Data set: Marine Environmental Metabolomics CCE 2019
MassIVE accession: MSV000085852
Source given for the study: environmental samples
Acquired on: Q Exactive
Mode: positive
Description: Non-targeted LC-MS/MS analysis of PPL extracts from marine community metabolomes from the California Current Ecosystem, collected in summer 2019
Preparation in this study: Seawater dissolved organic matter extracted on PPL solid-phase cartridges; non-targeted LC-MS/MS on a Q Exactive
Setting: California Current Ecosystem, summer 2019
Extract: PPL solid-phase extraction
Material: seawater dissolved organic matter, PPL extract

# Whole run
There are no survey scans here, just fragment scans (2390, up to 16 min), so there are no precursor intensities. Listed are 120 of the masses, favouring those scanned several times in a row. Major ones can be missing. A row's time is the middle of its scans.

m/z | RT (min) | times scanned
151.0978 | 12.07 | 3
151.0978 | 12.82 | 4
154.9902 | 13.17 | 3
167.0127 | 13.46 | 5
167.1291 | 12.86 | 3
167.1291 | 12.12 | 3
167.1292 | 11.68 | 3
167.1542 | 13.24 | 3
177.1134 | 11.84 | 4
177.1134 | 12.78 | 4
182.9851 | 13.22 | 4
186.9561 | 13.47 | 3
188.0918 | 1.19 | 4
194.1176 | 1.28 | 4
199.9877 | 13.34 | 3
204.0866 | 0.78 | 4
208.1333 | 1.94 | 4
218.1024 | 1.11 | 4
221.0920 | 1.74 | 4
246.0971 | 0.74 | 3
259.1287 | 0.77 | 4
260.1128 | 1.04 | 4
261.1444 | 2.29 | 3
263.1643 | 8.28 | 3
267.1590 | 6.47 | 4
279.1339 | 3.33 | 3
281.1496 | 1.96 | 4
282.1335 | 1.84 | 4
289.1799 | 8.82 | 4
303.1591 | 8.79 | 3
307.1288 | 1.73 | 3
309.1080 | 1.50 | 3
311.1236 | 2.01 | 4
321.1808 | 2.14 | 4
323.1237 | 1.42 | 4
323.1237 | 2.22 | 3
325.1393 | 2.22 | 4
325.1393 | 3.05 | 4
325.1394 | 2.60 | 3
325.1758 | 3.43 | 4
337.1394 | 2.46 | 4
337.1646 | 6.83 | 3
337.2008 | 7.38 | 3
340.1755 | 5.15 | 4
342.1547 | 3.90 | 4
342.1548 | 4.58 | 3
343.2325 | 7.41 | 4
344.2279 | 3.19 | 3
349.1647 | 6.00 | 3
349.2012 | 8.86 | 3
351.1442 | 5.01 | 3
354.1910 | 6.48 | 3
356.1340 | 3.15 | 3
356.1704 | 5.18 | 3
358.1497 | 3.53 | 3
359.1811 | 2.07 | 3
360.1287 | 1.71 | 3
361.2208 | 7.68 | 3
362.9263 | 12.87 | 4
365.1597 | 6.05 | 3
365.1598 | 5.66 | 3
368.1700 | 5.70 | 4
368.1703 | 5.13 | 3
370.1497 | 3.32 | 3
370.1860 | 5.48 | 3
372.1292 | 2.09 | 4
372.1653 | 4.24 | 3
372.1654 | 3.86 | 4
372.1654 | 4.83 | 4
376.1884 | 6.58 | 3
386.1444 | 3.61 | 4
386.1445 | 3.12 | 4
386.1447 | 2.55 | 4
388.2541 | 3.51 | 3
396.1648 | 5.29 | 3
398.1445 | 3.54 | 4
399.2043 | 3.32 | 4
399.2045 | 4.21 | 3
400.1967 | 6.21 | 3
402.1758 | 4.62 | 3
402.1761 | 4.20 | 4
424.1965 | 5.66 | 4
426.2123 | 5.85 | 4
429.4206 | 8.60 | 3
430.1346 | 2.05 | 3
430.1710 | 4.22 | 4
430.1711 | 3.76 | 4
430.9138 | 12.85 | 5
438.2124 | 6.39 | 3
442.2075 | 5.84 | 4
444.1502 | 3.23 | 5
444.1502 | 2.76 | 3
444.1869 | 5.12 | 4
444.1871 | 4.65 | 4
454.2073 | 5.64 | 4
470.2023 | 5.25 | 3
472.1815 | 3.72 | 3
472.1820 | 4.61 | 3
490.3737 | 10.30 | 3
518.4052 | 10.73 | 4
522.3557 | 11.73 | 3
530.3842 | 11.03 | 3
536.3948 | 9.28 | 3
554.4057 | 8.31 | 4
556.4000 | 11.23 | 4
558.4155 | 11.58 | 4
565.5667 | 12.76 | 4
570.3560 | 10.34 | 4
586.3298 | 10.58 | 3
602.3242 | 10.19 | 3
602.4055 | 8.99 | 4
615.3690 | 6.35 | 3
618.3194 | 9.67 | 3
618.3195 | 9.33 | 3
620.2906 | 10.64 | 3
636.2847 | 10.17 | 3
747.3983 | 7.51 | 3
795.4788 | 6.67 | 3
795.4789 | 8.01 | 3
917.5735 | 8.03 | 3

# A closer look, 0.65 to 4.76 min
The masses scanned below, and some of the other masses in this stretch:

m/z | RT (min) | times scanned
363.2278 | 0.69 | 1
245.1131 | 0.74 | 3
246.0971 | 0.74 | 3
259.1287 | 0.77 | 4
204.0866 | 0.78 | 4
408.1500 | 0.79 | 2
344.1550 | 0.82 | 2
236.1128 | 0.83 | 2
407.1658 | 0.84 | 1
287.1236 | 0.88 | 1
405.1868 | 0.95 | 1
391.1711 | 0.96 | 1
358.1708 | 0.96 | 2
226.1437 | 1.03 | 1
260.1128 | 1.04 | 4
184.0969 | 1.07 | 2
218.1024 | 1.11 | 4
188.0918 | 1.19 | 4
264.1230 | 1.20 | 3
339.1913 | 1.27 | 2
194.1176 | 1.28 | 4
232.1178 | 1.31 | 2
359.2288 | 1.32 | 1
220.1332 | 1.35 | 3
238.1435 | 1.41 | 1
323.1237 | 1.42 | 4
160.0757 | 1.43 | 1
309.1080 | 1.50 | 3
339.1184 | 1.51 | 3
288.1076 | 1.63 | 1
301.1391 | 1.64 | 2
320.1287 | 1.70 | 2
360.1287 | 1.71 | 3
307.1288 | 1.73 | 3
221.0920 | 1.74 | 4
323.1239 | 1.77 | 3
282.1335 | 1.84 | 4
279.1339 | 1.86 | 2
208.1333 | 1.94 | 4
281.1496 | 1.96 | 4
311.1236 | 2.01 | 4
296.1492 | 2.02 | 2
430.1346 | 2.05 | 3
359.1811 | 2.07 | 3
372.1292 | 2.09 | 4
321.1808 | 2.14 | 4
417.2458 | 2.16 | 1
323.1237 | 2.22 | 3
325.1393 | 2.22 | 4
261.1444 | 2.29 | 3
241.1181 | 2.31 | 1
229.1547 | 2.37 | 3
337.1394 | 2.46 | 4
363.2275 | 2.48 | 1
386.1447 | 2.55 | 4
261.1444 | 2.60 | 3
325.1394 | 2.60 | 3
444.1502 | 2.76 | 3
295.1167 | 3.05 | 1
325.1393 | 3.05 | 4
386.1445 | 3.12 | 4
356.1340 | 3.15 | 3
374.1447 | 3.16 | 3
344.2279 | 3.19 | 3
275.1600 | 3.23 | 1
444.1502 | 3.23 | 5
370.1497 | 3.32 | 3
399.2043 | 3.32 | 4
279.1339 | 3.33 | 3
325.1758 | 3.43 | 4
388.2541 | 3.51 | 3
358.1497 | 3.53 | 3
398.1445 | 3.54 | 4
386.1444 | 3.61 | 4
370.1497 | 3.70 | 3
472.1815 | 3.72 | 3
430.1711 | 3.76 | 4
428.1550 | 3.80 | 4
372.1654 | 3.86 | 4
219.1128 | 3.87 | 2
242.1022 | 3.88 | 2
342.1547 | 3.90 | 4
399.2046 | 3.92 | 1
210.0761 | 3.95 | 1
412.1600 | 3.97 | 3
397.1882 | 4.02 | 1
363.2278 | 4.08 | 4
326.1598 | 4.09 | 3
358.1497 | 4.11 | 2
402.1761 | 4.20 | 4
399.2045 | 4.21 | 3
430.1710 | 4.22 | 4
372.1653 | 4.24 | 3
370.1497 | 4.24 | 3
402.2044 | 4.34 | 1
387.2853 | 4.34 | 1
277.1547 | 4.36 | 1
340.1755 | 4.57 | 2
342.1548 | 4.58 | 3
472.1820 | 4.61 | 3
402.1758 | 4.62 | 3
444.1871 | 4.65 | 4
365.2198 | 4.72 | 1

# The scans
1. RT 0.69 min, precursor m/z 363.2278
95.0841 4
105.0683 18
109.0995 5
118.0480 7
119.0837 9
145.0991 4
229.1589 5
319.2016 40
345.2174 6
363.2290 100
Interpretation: Tentative composition C20H31N2O4+. Another ion of the same compound would help confirm this.

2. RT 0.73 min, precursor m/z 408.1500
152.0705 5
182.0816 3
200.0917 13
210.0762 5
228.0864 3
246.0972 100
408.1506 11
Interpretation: C16H26NO11+; most likely C16H25NO11 as [M+H]+. No structure assigned. Confidence 0.83.
Fragment ions:
- 408.1506 C16H26NO11+ precursor
- 246.0972 C10H16NO6+
- 210.0762 C10H12NO4+
- 200.0917 C9H14NO4+
- 152.0705 C8H10NO2+

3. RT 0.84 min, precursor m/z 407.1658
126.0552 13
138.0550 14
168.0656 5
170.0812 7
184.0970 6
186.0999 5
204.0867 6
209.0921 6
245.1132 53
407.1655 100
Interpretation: Tentative composition C16H27N2O10+. Confidence 0.87.
Fragment ions:
- 407.1655 C16H27N2O10+ precursor
- 245.1132 C10H17N2O5+
- 209.0921 C10H13N2O3+
- 204.0867 C8H14NO5+
- 184.0970 C9H14NO3+
- 170.0812 C8H12NO3+
- 168.0656 C8H10NO3+
- 138.0550 C7H8NO2+
- 126.0552 C6H8NO2+
Possible structures (probability):
- NAGOS-2, CC(=O)NC1C(O)OC(CO)C(OC2OC(CO)C(O)C(O)C2NC(C)=O)C1O as [M+H-H2O]+, p=25%
- CC(=O)NC1C(OC2C(CO)OC3OC(C)=NC3C2O)OC(CO)C(O)C1O as [M+H]+, p=16%
- CC(=O)NC1C(OC2C(CO)OC3N=C(C)OC3C2O)OC(CO)C(O)C1O as [M+H]+, p=8%
- CC(=O)NC1C(O)OC(COC2OC(CO)C(O)C(O)C2NC(C)=O)C(O)C1O as [M+H-H2O]+, p=6%
- CC(=O)NC1C(OC2C3COC(O3)C(NC(C)=O)C2O)OC(CO)C(O)C1O as [M+H]+, p=4%
- other, p=41%

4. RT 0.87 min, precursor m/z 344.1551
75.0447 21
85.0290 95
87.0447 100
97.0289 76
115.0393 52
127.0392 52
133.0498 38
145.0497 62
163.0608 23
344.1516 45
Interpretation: C12H26NO10+; most likely C12H22O10 as [M+NH4]+. No structure assigned. Confidence 0.97.
Fragment ions:
- 163.0608 C6H11O5+
- 145.0497 C6H9O4+
- 133.0498 C5H9O4+
- 127.0392 C6H7O3+
- 115.0393 C5H7O3+
- 97.0289 C5H5O2+
- 87.0447 C4H7O2+
- 85.0290 C4H5O2+
- 75.0447 C3H7O2+

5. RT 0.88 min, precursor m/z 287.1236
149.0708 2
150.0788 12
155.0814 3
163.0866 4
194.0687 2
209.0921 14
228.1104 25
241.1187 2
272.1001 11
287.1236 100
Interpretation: C12H19N2O6+; most likely C12H18N2O6 as [M+H]+. No structure assigned. Confidence 0.95. Class: Carboxylic acids and derivatives.
Fragment ions:
- 287.1236 C12H19N2O6+ precursor
- 241.1187 C11H17N2O4+ loss of CH2O2
- 228.1104 C10H16N2O4+•
- 209.0921 C10H13N2O3+ loss of C2H6O3
- 163.0866 C9H11N2O+
- 155.0814 C7H11N2O2+
- 150.0788 C8H10N2O+•
- 149.0708 C8H9N2O+

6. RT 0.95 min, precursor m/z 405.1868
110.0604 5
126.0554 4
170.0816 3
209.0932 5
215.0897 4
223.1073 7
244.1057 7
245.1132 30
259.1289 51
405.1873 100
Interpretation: Precursor loses C6H10O4 to 259.1289. Small ions: 170.0816 C8H12NO3+, 126.0554 C6H8NO2+, 110.0604 C6H8NO+. No confident formula. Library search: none.

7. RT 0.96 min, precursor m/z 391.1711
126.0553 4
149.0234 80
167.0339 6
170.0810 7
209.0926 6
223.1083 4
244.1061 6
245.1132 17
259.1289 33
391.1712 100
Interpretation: C16H27N2O9+; most likely C16H26N2O9 as [M+H]+. No structure assigned. Confidence 0.77.
Fragment ions:
- 391.1712 C16H27N2O9+ precursor
- 259.1289 C11H19N2O5+
- 245.1132 C10H17N2O5+
- 223.1083 C11H15N2O3+
- 209.0926 C10H13N2O3+
- 170.0810 C8H12NO3+
- 167.0339 C8H7O4+
- 149.0234 C8H5O3+
- 126.0553 C6H8NO2+

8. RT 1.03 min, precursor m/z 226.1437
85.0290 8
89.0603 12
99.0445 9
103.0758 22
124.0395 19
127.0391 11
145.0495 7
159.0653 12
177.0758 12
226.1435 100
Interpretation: Level 4: C12H19NO3 | [M+H]+.
Fragment ions:
- 226.1435 C12H20NO3+ precursor
- 127.0391 C6H7O3+ loss of C6H13N
- 124.0395 C6H6NO2+
- 103.0758 C5H11O2+
- 99.0445 C5H7O2+
- 85.0290 C4H5O2+

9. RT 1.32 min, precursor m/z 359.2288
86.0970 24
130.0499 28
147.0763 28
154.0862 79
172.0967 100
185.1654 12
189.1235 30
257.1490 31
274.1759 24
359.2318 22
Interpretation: C16H31N4O5+; most likely C16H30N4O5 as [M+H]+. No structure assigned. Confidence 0.94. Class: Carboxylic acids and derivatives.
Fragment ions:
- 359.2318 C16H31N4O5+ precursor
- 189.1235 C8H17N2O3+
- 185.1654 C10H21N2O+
- 172.0967 C8H14NO3+
- 154.0862 C8H12NO2+
- 147.0763 C5H11N2O3+
- 130.0499 C5H8NO3+
- 86.0970 C5H12N+
Possible structures for C16H30N4O5 [M+H]+ (probability):
- NCCCC(=O)NCCCC(=O)NCCCC(=O)NCCCC(=O)O, p=47%
- other, p=53%

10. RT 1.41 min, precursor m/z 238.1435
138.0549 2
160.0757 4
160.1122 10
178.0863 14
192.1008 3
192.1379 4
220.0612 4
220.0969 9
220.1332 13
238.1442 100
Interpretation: C13H20NO3+; most likely C13H19NO3 as [M+H]+. No structure assigned. Confidence 0.93.
Fragment ions:
- 238.1442 C13H20NO3+ precursor
- 220.1332 C13H18NO2+ loss of H2O
- 178.0863 C10H12NO2+ loss of C3H8O
- 160.1122 C11H14N+ loss of C2H6O3
- 160.0757 C10H10NO+
- 138.0549 C7H8NO2+

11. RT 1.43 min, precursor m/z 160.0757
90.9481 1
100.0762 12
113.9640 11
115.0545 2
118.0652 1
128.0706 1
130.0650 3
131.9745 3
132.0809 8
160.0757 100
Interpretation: C10H10NO+; most likely C10H9NO as [M+H]+. No structure assigned.

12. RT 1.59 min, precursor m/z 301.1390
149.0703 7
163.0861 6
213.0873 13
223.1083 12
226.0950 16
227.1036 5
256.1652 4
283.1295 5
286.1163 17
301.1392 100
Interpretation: C13H21N2O6+; most likely C13H20N2O6 as [M+H]+. No structure assigned. Confidence 0.97.
Fragment ions:
- 301.1392 C13H21N2O6+ precursor
- 286.1163 C12H18N2O6+•
- 283.1295 C13H19N2O5+ loss of H2O
- 227.1036 C10H15N2O4+ loss of C3H6O2
- 226.0950 C10H14N2O4+•
- 223.1083 C11H15N2O3+ loss of C2H6O3
- 213.0873 C9H13N2O4+ loss of C4H8O2

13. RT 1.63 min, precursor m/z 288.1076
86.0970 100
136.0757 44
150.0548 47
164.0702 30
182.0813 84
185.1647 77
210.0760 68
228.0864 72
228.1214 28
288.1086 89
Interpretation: C12H18NO7+; most likely C12H17NO7 as [M+H]+. No structure assigned. Confidence 0.84.
Fragment ions:
- 288.1086 C12H18NO7+ precursor
- 210.0760 C10H12NO4+ loss of C2H6O3
- 182.0813 C9H12NO3+
- 164.0702 C9H10NO2+
- 150.0548 C8H8NO2+
- 136.0757 C8H10NO+
- 86.0970 C5H12N+

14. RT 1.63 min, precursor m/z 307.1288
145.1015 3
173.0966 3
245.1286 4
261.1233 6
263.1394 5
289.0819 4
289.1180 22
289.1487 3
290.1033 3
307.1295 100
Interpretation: Ion formula C15H19N2O5+; adduct and structure open. Confidence 0.97.
Fragment ions:
- 307.1295 C15H19N2O5+ precursor
- 290.1033 C15H16NO5+ loss of NH3
- 263.1394 C14H19N2O3+ loss of CO2
- 261.1233 C14H17N2O3+ loss of CH2O2
- 245.1286 C14H17N2O2+ loss of CH2O3
- 173.0966 C12H13O+

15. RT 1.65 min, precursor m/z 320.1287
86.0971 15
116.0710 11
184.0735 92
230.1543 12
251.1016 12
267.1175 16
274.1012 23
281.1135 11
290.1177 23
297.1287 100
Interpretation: Small ions: 116.0710 C5H10NO2+, 86.0971 C5H12N+. No confident formula. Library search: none.

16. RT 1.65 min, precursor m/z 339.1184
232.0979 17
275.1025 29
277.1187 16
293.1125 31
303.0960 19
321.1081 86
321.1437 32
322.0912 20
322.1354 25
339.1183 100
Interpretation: C15H19N2O7+; most likely C15H18N2O7 as [M+H]+. No structure assigned.

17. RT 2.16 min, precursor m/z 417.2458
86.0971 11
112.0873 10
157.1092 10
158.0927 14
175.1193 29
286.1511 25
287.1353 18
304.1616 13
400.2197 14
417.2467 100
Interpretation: C17H33N6O6+; most likely C17H32N6O6 as [M+H]+. No structure assigned. Confidence 0.98.
Fragment ions:
- 417.2467 C17H33N6O6+ precursor
- 400.2197 C17H30N5O6+ loss of NH3
- 304.1616 C11H22N5O5+
- 287.1353 C11H19N4O5+
- 286.1511 C11H20N5O4+
- 175.1193 C6H15N4O2+
- 158.0927 C6H12N3O2+
- 157.1092 C6H13N4O+
- 112.0873 C5H10N3+
- 86.0971 C5H12N+

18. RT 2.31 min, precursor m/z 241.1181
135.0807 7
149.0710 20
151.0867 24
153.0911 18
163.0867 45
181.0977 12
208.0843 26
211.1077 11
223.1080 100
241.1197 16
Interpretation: C11H17N2O4+; most likely C11H16N2O4 as [M+H]+. No structure assigned. Confidence 0.96. Class: Benzene and substituted derivatives.
Fragment ions:
- 241.1197 C11H17N2O4+ precursor
- 223.1080 C11H15N2O3+ loss of H2O
- 211.1077 C10H15N2O3+ loss of CH2O
- 208.0843 C10H12N2O3+•
- 181.0977 C9H13N2O2+ loss of C2H4O2
- 163.0867 C9H11N2O+ loss of C2H6O3
- 153.0911 C9H13O2+ loss of C2H4N2O2
- 151.0867 C8H11N2O+ loss of C3H6O3
- 149.0710 C8H9N2O+ loss of C3H8O3
- 135.0807 C9H11O+

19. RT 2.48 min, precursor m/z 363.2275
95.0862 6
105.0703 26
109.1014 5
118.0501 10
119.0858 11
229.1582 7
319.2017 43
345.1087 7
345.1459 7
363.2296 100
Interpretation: Ion formula C20H31N2O4+; adduct and structure open.

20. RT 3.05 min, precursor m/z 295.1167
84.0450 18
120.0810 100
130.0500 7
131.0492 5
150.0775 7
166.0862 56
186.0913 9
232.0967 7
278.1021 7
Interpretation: Small ions: 150.0775 C6H8N5+, 131.0492 C9H7O+, 130.0500 C5H8NO3+, 120.0810 C8H10N+, 84.0450 C4H6NO+. Possible markers: 120.0810 (phenylalanine immonium), 84.0450 (glutamate or glutamine fragment). No confident formula. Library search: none.

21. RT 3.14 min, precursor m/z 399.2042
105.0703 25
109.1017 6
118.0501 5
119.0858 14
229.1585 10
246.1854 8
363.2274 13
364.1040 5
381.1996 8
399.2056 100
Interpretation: Small ions: 119.0858 C9H11+, 118.0501 C4H8NO3+, 109.1017 C8H13+, 105.0703 C8H9+. No confident formula. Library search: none.

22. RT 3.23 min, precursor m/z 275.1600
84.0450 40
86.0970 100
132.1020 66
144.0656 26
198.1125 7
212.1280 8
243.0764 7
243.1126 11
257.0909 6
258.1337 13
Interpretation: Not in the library, but it fragments like gamma-Glutamylleucine (CC(C)CC(NC(=O)CCC(N)C(=O)O)C(=O)O) offset by +14.0157 = +CH2. (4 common, 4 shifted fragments) That gives C12H22N2O5 ([M+H]+). Most simply one more CH2 (methylated form or homolog), position undetermined. Treat the relationship as a lead only.
Fragment ions:
- 258.1337 C12H20NO5+ loss of NH3
- 212.1280 C11H18NO3+ loss of CH5NO2
- 198.1125 C10H16NO3+ loss of C2H7NO2
- 144.0656 C6H10NO3+
- 132.1020 C6H14NO2+
- 86.0970 C5H12N+
- 84.0450 C4H6NO+

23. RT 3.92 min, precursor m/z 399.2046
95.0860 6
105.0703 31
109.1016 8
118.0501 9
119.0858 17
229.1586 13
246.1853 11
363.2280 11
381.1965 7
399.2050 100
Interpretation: Precursor loses H2O to 381.1965. Small ions: 119.0858 C9H11+, 118.0501 C4H8NO3+, 109.1016 C8H13+, 105.0703 C8H9+, 95.0860 C7H11+. No confident formula. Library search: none.

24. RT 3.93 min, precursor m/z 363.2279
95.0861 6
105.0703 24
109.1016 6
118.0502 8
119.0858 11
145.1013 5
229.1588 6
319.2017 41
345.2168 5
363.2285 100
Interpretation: Ion formula C20H31N2O4+; adduct and structure open. Confidence 0.92.
Fragment ions:
- 363.2285 C20H31N2O4+ precursor
- 229.1588 C16H21O+
- 119.0858 C9H11+
- 118.0502 C4H8NO3+
- 109.1016 C8H13+
- 105.0703 C8H9+
- 95.0861 C7H11+

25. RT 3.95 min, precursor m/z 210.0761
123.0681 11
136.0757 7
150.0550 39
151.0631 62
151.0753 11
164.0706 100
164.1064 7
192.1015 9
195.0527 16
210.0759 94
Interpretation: C10H12NO4+; most likely C10H11NO4 as [M+H]+. No structure assigned. Confidence 0.91.
Fragment ions:
- 210.0759 C10H12NO4+ precursor
- 195.0527 C9H9NO4+•
- 164.0706 C9H10NO2+ loss of CH2O2
- 151.0753 C9H11O2+ loss of CHNO2
- 151.0631 C8H9NO2+•
- 150.0550 C8H8NO2+ loss of C2H4O2
- 136.0757 C8H10NO+ loss of C2H2O3
- 123.0681 C7H9NO+•

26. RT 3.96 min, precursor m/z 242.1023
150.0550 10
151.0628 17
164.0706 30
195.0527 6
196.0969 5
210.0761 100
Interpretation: Ion formula C11H16NO5+; adduct and structure open. A better scan would help confirm this. Confidence 0.94.
Fragment ions:
- 210.0761 C10H12NO4+ loss of CH4O
- 196.0969 C10H14NO3+ loss of CH2O2
- 164.0706 C9H10NO2+ loss of C2H6O3
- 151.0628 C8H9NO2+•
- 150.0550 C8H8NO2+ loss of C3H8O3

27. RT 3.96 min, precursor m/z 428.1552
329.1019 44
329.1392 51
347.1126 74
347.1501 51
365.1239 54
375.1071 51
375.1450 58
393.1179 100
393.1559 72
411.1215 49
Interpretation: C19H26NO10+; most likely C19H22O10 as [M+NH4]+. No structure assigned.

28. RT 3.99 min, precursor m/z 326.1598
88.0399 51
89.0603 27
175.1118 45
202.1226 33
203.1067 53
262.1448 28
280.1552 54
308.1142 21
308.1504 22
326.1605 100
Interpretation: C16H24NO6+; most likely C16H23NO6 as [M+H]+. No structure assigned. Confidence 0.87.
Fragment ions:
- 326.1605 C16H24NO6+ precursor
- 308.1504 C16H22NO5+ loss of H2O
- 280.1552 C15H22NO4+ loss of CH2O2
- 262.1448 C15H20NO3+ loss of CH2O2 + H2O
- 203.1067 C13H15O2+
- 202.1226 C13H16NO+
- 175.1118 C12H15O+
- 89.0603 C4H9O2+
- 88.0399 C3H6NO2+

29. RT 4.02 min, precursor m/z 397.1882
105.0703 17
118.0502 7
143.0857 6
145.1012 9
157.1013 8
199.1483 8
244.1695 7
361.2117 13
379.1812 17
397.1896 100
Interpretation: Precursor loses HCl to 361.2117. Small ions: 157.1013 C12H13+, 143.0857 C11H11+, 118.0502 C4H8NO3+, 105.0703 C8H9+. No confident formula. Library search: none.

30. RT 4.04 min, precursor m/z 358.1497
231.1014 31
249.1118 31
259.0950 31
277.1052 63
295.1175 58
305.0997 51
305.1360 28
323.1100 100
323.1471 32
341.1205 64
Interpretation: Ion formula C16H24NO8+; adduct and structure open. A better scan would help confirm this.

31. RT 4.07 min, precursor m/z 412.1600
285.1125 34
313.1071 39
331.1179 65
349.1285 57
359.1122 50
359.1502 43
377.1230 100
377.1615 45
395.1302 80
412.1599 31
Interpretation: Ion formula C19H26NO9+; adduct and structure open.

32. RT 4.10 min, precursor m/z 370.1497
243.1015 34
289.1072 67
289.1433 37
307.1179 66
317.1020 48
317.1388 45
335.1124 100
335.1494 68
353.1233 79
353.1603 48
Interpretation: Ion formula C17H24NO8+; adduct and structure open. Confidence 0.99.
Fragment ions:
- 353.1233 C17H21O8+ loss of NH3
- 307.1179 C16H19O6+ loss of CH5NO2
- 289.1072 C16H17O5+
- 243.1015 C15H15O3+

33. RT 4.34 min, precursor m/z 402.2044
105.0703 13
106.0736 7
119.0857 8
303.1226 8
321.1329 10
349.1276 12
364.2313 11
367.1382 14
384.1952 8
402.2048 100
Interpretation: Precursor loses H2O to 384.1952. Small ions: 119.0857 C9H11+, 105.0703 C8H9+. No confident formula. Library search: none.

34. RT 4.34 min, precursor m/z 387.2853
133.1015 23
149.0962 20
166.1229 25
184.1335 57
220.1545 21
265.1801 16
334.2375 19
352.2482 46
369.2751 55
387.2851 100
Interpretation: Ion formula C20H39N2O5+; adduct and structure open. Confidence 0.97.
Fragment ions:
- 387.2851 C20H39N2O5+ precursor
- 369.2751 C20H37N2O4+ loss of H2O
- 220.1545 C10H22NO4+
- 184.1335 C10H18NO2+
- 166.1229 C10H16NO+
- 149.0962 C10H13O+

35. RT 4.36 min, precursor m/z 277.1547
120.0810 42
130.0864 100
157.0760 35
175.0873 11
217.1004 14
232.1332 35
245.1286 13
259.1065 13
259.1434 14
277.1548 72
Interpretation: Tentative composition C15H21N2O3+. Confidence 0.76.
Fragment ions:
- 277.1548 C15H21N2O3+ precursor
- 245.1286 C14H17N2O2+ loss of CH4O
- 232.1332 C14H18NO2+ loss of CH3NO
- 175.0873 C10H11N2O+
- 157.0760 C10H9N2+
- 130.0864 C6H12NO2+
- 120.0810 C8H10N+

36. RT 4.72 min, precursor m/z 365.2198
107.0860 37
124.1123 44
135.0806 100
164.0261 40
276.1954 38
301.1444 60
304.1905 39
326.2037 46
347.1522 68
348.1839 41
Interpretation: Reads as calcium adduct ion (CaC14H35N3O5+). Confidence 0.62.

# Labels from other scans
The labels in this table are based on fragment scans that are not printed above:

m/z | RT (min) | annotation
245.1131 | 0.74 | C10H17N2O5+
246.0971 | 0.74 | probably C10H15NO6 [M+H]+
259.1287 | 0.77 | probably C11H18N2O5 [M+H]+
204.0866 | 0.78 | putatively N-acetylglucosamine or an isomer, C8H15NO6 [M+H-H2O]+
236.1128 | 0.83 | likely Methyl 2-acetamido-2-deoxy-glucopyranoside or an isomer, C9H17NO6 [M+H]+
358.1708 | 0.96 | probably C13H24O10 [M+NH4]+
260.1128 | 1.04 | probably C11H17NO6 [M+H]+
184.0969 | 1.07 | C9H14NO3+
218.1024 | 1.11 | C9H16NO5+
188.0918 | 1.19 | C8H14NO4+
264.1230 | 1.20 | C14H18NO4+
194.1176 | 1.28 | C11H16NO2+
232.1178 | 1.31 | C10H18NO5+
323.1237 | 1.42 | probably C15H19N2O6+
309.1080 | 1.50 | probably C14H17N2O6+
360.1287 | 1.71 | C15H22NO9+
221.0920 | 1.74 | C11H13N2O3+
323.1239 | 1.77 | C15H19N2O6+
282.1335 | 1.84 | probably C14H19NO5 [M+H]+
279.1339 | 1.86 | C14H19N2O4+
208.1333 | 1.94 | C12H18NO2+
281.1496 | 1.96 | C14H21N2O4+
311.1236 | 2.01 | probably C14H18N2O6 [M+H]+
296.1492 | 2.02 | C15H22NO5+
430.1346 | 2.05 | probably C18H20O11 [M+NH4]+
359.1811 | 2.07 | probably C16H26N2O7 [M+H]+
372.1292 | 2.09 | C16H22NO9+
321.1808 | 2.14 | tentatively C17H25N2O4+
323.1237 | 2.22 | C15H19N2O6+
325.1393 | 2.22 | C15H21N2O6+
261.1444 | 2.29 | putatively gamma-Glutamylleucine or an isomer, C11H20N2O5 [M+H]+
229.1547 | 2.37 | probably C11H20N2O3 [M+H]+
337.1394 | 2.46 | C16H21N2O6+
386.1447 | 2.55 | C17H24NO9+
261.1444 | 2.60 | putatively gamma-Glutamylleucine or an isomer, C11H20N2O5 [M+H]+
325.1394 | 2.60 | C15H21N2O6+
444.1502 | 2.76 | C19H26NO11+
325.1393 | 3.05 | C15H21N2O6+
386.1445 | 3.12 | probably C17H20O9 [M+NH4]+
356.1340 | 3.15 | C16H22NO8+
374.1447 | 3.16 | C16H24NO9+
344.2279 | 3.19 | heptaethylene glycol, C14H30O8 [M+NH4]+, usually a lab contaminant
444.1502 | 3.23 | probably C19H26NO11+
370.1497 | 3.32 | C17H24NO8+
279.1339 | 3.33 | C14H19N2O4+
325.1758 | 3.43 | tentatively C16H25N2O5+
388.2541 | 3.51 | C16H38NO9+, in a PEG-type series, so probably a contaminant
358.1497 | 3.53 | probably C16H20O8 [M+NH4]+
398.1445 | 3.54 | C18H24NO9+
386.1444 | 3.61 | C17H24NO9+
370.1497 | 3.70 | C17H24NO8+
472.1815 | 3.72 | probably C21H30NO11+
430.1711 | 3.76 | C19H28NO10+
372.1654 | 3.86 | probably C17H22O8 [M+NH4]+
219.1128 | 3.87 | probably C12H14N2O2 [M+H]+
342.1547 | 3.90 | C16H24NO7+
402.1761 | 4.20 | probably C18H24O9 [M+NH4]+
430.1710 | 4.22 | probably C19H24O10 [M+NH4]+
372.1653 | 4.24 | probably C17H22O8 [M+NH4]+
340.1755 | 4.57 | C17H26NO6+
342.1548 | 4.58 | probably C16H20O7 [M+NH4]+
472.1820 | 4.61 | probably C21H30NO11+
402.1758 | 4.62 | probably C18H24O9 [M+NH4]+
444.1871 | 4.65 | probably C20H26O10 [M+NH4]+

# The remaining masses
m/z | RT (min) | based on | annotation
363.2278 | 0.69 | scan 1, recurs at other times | tentatively C20H31N2O4+ (perhaps background, or a peak's tail)
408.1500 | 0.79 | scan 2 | probably C16H25NO11 [M+H]+
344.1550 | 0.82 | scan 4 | probably C12H22O10 [M+NH4]+
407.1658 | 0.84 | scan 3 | tentatively C16H27N2O10+
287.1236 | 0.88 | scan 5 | probably C12H18N2O6 [M+H]+
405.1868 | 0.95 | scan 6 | unlabelled
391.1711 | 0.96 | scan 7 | probably C16H26N2O9 [M+H]+
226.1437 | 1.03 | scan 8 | probably C12H19NO3 [M+H]+
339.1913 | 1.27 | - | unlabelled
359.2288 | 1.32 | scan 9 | probably C16H30N4O5 [M+H]+
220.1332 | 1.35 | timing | probably [M+H-H2O]+ of the molecule that gives 238.1435 (C13H19NO3)
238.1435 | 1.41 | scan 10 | probably C13H19NO3 [M+H]+
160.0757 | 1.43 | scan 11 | probably C10H9NO [M+H]+
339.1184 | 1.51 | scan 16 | probably C15H18N2O7 [M+H]+
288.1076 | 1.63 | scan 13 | probably C12H17NO7 [M+H]+
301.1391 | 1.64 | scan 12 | probably C13H20N2O6 [M+H]+
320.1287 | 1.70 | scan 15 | unlabelled
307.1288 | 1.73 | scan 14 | C15H19N2O5+
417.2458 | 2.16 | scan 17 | probably C17H32N6O6 [M+H]+
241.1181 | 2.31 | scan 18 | probably C11H16N2O4 [M+H]+
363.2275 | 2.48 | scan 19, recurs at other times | probably C20H31N2O4+ (perhaps background, or a peak's tail)
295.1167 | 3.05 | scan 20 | unlabelled
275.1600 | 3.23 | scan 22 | probably C12H22N2O5 [M+H]+
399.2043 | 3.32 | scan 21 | unlabelled
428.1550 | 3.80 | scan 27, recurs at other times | probably C19H22O10 [M+NH4]+ (perhaps background, or a peak's tail)
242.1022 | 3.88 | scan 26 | probably C11H16NO5+
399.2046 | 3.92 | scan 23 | unlabelled
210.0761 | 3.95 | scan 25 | probably C10H11NO4 [M+H]+
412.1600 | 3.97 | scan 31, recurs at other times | probably C19H26NO9+ (perhaps background, or a peak's tail)
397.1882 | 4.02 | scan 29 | unlabelled
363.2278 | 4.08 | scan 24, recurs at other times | C20H31N2O4+ (perhaps background, or a peak's tail)
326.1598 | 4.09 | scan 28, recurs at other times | probably C16H23NO6 [M+H]+ (perhaps background, or a peak's tail)
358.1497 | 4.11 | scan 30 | probably C16H24NO8+
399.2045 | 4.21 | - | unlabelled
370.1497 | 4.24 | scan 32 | C17H24NO8+
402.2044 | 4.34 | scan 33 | unlabelled
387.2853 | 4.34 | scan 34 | C20H39N2O5+
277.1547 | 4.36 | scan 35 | tentatively C15H21N2O3+
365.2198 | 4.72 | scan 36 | probably a calcium adduct ion

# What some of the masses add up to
- At 1.41 min, 2 masses probably come from one molecule, C13H19NO3: 238.1435 [M+H]+ and 220.1332 [M+H-H2O]+.